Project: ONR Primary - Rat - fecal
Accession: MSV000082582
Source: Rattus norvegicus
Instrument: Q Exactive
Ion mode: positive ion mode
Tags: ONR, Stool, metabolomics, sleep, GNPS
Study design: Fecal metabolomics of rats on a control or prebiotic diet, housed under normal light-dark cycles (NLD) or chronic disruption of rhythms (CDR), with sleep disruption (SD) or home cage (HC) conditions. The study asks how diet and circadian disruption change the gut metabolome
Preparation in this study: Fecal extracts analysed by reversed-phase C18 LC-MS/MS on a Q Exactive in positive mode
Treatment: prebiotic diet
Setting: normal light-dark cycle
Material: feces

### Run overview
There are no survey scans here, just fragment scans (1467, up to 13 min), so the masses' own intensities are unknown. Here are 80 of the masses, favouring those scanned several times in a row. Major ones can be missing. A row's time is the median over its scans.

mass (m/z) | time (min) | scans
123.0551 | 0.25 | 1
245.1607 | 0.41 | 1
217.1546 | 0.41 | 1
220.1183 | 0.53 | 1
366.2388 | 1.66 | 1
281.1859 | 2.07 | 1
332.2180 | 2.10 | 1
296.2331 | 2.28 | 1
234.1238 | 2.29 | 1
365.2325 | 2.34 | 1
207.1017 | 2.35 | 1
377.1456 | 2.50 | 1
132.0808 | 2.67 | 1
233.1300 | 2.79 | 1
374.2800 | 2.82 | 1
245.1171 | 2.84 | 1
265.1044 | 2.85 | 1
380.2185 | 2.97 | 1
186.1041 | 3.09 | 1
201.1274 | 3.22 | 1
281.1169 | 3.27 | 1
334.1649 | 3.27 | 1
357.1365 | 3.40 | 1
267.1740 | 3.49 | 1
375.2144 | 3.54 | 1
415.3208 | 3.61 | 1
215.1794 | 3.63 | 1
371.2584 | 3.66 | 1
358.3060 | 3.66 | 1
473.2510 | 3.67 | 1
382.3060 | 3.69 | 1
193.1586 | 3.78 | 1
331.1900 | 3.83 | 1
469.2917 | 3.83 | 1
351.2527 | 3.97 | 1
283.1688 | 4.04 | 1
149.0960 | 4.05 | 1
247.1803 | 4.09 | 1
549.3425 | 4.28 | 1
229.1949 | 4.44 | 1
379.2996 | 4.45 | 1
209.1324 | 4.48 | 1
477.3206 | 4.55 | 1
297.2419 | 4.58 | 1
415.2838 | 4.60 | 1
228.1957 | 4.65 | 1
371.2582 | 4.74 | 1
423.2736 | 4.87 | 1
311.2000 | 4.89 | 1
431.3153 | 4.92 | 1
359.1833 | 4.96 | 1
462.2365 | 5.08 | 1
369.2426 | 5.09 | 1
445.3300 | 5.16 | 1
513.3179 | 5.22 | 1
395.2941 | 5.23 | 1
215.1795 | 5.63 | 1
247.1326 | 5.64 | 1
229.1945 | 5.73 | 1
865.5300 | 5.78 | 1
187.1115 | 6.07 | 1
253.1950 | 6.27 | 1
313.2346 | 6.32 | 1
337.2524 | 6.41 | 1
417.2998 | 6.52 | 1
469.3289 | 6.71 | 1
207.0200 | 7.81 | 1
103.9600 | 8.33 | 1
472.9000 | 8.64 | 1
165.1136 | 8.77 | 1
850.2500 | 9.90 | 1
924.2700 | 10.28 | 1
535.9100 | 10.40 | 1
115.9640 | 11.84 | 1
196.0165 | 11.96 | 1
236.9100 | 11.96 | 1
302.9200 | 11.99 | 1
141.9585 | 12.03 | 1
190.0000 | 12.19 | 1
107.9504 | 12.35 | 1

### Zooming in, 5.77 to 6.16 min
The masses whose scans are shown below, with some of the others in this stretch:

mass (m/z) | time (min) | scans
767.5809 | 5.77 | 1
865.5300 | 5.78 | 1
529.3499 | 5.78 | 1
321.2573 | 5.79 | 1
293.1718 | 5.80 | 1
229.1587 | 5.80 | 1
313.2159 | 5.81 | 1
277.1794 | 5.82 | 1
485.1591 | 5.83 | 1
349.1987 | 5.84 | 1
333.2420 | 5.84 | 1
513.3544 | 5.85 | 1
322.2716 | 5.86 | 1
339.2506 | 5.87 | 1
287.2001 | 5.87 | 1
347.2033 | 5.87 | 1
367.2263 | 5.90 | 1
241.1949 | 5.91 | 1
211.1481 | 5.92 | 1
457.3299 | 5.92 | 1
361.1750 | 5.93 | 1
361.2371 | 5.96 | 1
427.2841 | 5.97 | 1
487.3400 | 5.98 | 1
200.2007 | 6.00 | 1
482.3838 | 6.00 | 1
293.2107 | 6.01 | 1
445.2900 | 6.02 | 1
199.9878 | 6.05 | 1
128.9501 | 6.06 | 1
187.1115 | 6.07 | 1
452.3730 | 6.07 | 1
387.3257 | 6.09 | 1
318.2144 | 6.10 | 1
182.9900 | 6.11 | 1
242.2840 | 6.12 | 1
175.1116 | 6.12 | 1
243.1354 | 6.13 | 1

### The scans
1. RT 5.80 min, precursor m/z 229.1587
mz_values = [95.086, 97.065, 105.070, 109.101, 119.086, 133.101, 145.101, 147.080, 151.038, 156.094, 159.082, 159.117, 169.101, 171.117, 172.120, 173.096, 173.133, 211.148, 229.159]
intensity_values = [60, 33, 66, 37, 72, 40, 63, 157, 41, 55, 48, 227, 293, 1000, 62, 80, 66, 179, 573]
The ion is C16H21O+. Confidence 1.00.
Peak assignments: 95.086 C7H11+ loss of C9H10O | 105.070 C8H9+ loss of C8H12O | 119.086 C9H11+ loss of C7H10O | 133.101 C10H13+ loss of C6H8O | 145.101 C11H13+ loss of C5H8O | 147.080 C10H11O+ loss of C6H10 | 159.117 C12H15+ loss of C4H6O | 169.101 C13H13+ loss of C3H8O | 171.117 C13H15+ loss of C3H6O | 173.096 C12H13O+ loss of C4H8 | 173.133 C13H17+ loss of C3H4O | 211.148 C16H19+ loss of H2O | 229.159 precursor

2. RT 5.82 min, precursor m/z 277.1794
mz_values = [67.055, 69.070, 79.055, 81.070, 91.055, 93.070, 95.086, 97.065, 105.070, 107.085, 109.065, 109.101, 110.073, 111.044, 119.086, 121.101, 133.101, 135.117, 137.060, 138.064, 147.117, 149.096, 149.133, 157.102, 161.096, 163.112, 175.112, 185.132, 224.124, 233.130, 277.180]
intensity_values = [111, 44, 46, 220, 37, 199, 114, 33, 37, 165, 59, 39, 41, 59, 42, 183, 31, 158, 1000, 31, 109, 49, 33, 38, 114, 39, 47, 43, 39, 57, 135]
The ion is C17H25O3+. Confidence 1.00.
Peak assignments: 67.055 C5H7+ | 69.070 C5H9+ | 79.055 C6H7+ loss of C11H18O3 | 81.070 C6H9+ loss of C11H16O3 | 93.070 C7H9+ loss of C10H16O3 | 95.086 C7H11+ loss of C10H14O3 | 107.085 C8H11+ loss of C9H14O3 | 109.065 C7H9O+ loss of C10H16O2 | 111.044 C6H7O2+ loss of C11H18O | 119.086 C9H11+ loss of C8H14O3 | 121.101 C9H13+ loss of C8H12O3 | 135.117 C10H15+ loss of C7H10O3 | 137.060 C8H9O2+ loss of C9H16O | 147.117 C11H15+ loss of C6H10O3 | 149.096 C10H13O+ loss of C7H12O2 | 161.096 C11H13O+ loss of C6H12O2 | 175.112 C12H15O+ loss of C5H10O2 | 185.132 C14H17+ loss of C3H8O3 | 277.180 precursor

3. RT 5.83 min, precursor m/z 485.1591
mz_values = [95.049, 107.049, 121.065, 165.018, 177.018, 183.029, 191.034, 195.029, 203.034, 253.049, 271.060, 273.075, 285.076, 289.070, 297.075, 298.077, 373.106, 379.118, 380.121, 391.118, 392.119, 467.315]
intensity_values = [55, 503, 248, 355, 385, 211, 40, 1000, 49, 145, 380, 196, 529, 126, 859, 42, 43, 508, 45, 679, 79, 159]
Likely formula C29H24O7 ([M+H]+, ion C29H25O7+). Confidence 1.00. Class: Diarylheptanoids.
Peak assignments: 95.049 C6H7O+ | 107.049 C7H7O+ | 121.065 C8H9O+ | 165.018 C8H5O4+ | 177.018 C9H5O4+ | 183.029 C8H7O5+ | 195.029 C9H7O5+ | 203.034 C11H7O4+ | 253.049 C15H9O4+ | 271.060 C15H11O5+ | 273.075 C15H13O5+ | 285.076 C16H13O5+ | 289.070 C15H13O6+ loss of C14H12O | 297.075 C17H13O5+ loss of C12H12O2 | 379.118 C22H19O6+ loss of C7H6O | 391.118 C23H19O6+ loss of C6H6O

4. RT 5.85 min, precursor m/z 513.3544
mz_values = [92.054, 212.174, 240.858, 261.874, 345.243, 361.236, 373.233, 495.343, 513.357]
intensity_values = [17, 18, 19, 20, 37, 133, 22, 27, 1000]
The ion is C30H50NaO5+. Confidence 0.96.
Peak assignments: 345.243 C22H33O3+ loss of C8H17NaO2 | 361.236 C20H34NaO4+ loss of C10H16O | 495.343 C30H48NaO4+ loss of H2O | 513.357 precursor

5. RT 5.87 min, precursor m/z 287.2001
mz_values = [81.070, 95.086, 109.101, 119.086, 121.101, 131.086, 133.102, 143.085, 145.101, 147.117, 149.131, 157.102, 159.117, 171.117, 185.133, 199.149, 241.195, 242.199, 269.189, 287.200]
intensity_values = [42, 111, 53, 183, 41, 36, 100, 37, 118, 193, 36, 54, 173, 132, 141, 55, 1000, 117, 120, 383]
The ion is C19H27O2+. Confidence 1.00.
Peak assignments: 81.070 C6H9+ | 95.086 C7H11+ loss of C12H16O2 | 109.101 C8H13+ loss of C11H14O2 | 119.086 C9H11+ loss of C10H16O2 | 121.101 C9H13+ loss of C10H14O2 | 133.102 C10H13+ loss of C9H14O2 | 145.101 C11H13+ loss of C8H14O2 | 147.117 C11H15+ loss of C8H12O2 | 157.102 C12H13+ loss of C7H14O2 | 159.117 C12H15+ loss of C7H12O2 | 171.117 C13H15+ loss of C6H12O2 | 185.133 C14H17+ loss of C5H10O2 | 199.149 C15H19+ loss of C4H8O2 | 241.195 C18H25+ loss of CH2O2 | 287.200 precursor

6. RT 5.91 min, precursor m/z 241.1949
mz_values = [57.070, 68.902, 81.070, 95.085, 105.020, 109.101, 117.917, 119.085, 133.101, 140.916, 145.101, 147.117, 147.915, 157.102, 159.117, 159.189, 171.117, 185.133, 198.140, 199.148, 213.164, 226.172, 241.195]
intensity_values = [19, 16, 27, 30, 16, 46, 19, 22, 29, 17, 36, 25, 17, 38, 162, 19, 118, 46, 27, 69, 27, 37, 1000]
The ion is C18H25+. Confidence 1.00.
Peak assignments: 57.070 C4H9+ loss of C14H16 | 81.070 C6H9+ loss of C12H16 | 95.085 C7H11+ loss of C11H14 | 109.101 C8H13+ loss of C10H12 | 119.085 C9H11+ loss of C9H14 | 133.101 C10H13+ loss of C8H12 | 145.101 C11H13+ loss of C7H12 | 147.117 C11H15+ loss of C7H10 | 157.102 C12H13+ loss of C6H12 | 159.117 C12H15+ loss of C6H10 | 171.117 C13H15+ loss of C5H10 | 185.133 C14H17+ loss of C4H8 | 198.140 C15H18+• | 199.148 C15H19+ loss of C3H6 | 213.164 C16H21+ loss of C2H4 | 226.172 C17H22+• | 241.195 precursor

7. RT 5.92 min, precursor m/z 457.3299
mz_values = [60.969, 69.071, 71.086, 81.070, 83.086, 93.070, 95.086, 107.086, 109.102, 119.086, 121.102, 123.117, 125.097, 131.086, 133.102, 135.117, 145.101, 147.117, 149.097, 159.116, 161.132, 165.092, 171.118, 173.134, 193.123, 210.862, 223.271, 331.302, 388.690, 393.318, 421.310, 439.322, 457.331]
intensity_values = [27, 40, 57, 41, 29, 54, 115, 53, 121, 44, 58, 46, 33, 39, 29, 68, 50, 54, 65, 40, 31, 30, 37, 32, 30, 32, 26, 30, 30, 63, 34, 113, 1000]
Ion formula probably C29H45O4+. Confidence 0.50.
Peak assignments: 69.071 C5H9+ | 71.086 C5H11+ | 81.070 C6H9+ | 83.086 C6H11+ | 93.070 C7H9+ | 95.086 C7H11+ | 107.086 C8H11+ | 109.102 C8H13+ | 119.086 C9H11+ | 121.102 C9H13+ | 123.117 C9H15+ | 131.086 C10H11+ | 133.102 C10H13+ | 135.117 C10H15+ | 145.101 C11H13+ | 147.117 C11H15+ | 149.097 C10H13O+ | 159.116 C12H15+ | 161.132 C12H17+ | 165.092 C10H13O2+ | 193.123 C12H17O2+ | 421.310 C29H41O2+ loss of 2 H2O | 439.322 C29H43O3+ loss of H2O | 457.331 precursor

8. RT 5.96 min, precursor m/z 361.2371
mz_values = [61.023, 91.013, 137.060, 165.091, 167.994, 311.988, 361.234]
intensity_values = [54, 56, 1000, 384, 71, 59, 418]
The ion is C22H33O4+. Confidence 0.96.
Peak assignments: 137.060 C8H9O2+ | 165.091 C10H13O2+ loss of C12H20O2 | 361.234 precursor

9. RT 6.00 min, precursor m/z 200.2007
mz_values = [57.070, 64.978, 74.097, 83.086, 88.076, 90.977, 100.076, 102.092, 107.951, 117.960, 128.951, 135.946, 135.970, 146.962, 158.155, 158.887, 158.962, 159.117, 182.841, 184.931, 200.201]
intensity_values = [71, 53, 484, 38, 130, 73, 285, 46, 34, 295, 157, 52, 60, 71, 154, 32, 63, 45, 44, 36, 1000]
Likely formula C12H25NO ([M+H]+, ion C12H26NO+). Confidence 0.92.
Ranked candidates for C12H25NO [M+H]+: 34% N,N-diethyloctanamide, CCCCCCCC(=O)N(CC)CC | 8% N-methyl-N-propyloctanamide, CCCCCCCC(=O)N(C)CCC | 3% Dodecanamide, CCCCCCCCCCCC(N)=O | 55% not listed
Peak assignments: 57.070 C4H9+ loss of C8H17NO | 74.097 C4H12N+ loss of C8H14O | 83.086 C6H11+ loss of C6H15NO | 88.076 C4H10NO+ loss of C8H16 | 100.076 C5H10NO+ loss of C7H16 | 102.092 C5H12NO+ loss of C7H14 | 158.155 C9H20NO+ loss of C3H6 | 200.201 precursor

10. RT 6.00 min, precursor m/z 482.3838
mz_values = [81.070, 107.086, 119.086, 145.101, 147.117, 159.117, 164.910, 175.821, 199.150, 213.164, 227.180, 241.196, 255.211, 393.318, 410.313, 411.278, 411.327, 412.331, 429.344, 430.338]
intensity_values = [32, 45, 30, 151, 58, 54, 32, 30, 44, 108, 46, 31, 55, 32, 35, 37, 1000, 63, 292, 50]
The ion is C28H52NO5+. Confidence 0.98. Class: Steroids and steroid derivatives.
Peak assignments: 107.086 C8H11+ | 145.101 C11H13+ | 147.117 C11H15+ | 159.117 C12H15+ | 213.164 C16H21+ | 227.180 C17H23+ | 255.211 C19H27+ | 411.327 C28H43O2+

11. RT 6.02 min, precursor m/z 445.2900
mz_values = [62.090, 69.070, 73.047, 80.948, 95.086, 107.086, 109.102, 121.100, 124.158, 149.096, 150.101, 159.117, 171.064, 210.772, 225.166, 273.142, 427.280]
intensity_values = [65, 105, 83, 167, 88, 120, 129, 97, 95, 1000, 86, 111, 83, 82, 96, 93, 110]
Losses from the precursor: H2O to 427.280. Small ions: 159.117 C12H15+, 149.096 C10H13O+, 109.102 C8H13+, 107.086 C8H11+, 95.086 C7H11+, 69.070 C5H9+. No formula scored well. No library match.

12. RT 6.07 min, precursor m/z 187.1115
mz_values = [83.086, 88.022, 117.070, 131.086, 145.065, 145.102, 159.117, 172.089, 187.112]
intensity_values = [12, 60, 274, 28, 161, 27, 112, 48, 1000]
The ion is C13H15O+. Confidence 1.00.
Peak assignments: 83.086 C6H11+ loss of C7H4O | 117.070 C9H9+ loss of C4H6O | 131.086 C10H11+ loss of C3H4O | 145.065 C10H9O+ loss of C3H6 | 145.102 C11H13+ loss of C2H2O | 159.117 C12H15+ loss of CO | 172.089 C12H12O+• | 187.112 precursor

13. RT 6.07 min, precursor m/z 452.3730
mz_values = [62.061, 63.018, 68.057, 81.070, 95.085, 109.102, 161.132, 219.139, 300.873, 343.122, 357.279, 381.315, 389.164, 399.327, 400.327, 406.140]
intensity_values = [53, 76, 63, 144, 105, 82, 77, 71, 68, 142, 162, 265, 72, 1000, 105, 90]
The ion is C27H50NO4+. Confidence 1.00. Class: Steroids and steroid derivatives.
Ranked candidates for C27H46O4 [M+NH4]+: 13% 3beta,12alpha-Dihydroxy-5beta-cholestan-26-oic acid, CC(CCCC(C)C1CCC2C3CCC4CC(O)CCC4(C)C3CC(O)C12C)C(=O)O | 11% 3beta,7beta-Dihydroxy-5beta-cholestan-26-oic acid, CC(CCCC(C)C1CCC2C3C(O)CC4CC(O)CCC4(C)C3CCC12C)C(=O)O | 76% not listed
Peak assignments: 81.070 C6H9+ | 95.085 C7H11+ | 109.102 C8H13+ | 161.132 C12H17+ | 219.139 C14H19O2+ | 357.279 C24H37O2+ | 381.315 C27H41O+ | 399.327 C27H43O2+ loss of 2 H2O + NH3

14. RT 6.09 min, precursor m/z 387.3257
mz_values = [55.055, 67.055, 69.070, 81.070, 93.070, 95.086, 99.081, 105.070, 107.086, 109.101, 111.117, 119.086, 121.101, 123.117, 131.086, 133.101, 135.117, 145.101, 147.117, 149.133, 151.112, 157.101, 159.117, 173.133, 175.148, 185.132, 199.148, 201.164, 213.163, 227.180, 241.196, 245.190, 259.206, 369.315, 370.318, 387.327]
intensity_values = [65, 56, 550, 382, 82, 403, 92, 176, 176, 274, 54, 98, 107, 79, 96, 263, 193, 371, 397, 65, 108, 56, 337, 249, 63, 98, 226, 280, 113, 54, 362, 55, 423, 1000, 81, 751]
The ion is C26H43O2+. Confidence 1.00. Class: Steroids and steroid derivatives.
Peak assignments: 55.055 C4H7+ | 67.055 C5H7+ | 69.070 C5H9+ | 81.070 C6H9+ | 93.070 C7H9+ | 95.086 C7H11+ | 99.081 C6H11O+ | 105.070 C8H9+ | 107.086 C8H11+ | 109.101 C8H13+ | 111.117 C8H15+ | 119.086 C9H11+ | 121.101 C9H13+ | 123.117 C9H15+ | 131.086 C10H11+ | 133.101 C10H13+ | 135.117 C10H15+ | 145.101 C11H13+ | 147.117 C11H15+ | 149.133 C11H17+ | 151.112 C10H15O+ | 157.101 C12H13+ | 159.117 C12H15+ | 173.133 C13H17+ | 175.148 C13H19+ | 185.132 C14H17+ | 199.148 C15H19+ loss of C11H24O2 | 201.164 C15H21+ loss of C11H22O2 | 213.163 C16H21+ loss of C10H22O2 | 227.180 C17H23+ loss of C9H20O2 | 241.196 C18H25+ loss of C8H18O2 | 245.190 C17H25O+ loss of C9H18O | 259.206 C18H27O+ loss of C8H16O | 369.315 C26H41O+ loss of H2O | 387.327 precursor

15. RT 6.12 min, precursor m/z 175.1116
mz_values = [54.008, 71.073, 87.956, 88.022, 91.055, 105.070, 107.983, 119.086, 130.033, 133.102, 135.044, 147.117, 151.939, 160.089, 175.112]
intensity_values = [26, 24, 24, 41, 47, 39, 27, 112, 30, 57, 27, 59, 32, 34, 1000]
The ion is C12H15O+. Confidence 0.92.
Ranked candidates for C12H14O [M+H]+: 8% 5-(3-methylidenecyclohexa-1,5-dien-1-yl)pent-3-en-2-one, C=C1C=C(CC=CC(C)=O)C=CC1 | 6% 5,8-dimethyl-3,4-dihydro-1H-naphthalen-2-one, Cc1ccc(C)c2c1CCC(=O)C2 | 5% 4-methyl-3,5,6,7-tetrahydro-2H-cyclopenta[f][1]benzofuran, Cc1c2c(cc3c1CCO3)CCC2 | 3% 2-hexa-1,3,5-trienylcyclohex-2-en-1-one, C=CC=CC=CC1=CCCCC1=O | 78% not listed
Peak assignments: 91.055 C7H7+ loss of C5H8O | 105.070 C8H9+ loss of C4H6O | 119.086 C9H11+ loss of C3H4O | 133.102 C10H13+ loss of C2H2O | 147.117 C11H15+ loss of CO | 160.089 C11H12O+• | 175.112 precursor

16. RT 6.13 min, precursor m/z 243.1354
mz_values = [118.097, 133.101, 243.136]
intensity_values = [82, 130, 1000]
The ion is C14H20NaO2+. Another ion of the same compound would help confirm this. Confidence 0.96.
Peak assignments: 133.101 C10H13+ loss of C4H7NaO2 | 243.136 precursor

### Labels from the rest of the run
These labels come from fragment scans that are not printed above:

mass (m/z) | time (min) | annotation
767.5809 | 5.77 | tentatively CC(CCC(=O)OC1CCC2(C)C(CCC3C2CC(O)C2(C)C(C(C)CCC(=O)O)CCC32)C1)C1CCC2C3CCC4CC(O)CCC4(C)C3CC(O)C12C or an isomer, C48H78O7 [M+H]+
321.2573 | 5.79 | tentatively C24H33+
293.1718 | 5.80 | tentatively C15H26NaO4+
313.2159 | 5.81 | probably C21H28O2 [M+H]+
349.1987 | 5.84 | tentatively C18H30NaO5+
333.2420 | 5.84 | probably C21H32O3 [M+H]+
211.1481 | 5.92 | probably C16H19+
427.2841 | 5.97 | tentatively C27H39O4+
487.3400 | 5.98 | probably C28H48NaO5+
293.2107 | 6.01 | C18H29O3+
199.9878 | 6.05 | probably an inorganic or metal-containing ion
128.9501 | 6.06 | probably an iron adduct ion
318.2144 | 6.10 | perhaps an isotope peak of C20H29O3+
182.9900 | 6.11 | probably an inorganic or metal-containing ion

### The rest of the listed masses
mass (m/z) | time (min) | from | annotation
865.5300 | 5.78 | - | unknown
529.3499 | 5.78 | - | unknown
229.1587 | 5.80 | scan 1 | C16H21O+
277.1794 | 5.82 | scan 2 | C17H25O3+
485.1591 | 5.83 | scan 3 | probably C29H24O7 [M+H]+
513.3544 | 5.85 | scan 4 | C30H50NaO5+
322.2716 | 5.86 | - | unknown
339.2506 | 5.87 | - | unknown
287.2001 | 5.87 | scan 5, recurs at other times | C19H27O2+ (perhaps background, or a peak's tail)
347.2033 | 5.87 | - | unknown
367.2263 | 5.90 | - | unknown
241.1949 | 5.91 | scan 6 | C18H25+
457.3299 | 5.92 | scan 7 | tentatively C29H45O4+
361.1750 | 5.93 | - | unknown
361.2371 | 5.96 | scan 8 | C22H33O4+
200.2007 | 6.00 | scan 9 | probably C12H25NO [M+H]+
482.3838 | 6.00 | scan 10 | C28H52NO5+
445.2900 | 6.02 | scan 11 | unknown
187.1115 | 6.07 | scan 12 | C13H15O+
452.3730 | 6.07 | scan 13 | C27H50NO4+
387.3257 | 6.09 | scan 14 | C26H43O2+
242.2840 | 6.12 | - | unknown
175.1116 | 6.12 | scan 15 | C12H15O+
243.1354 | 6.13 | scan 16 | probably C14H20NaO2+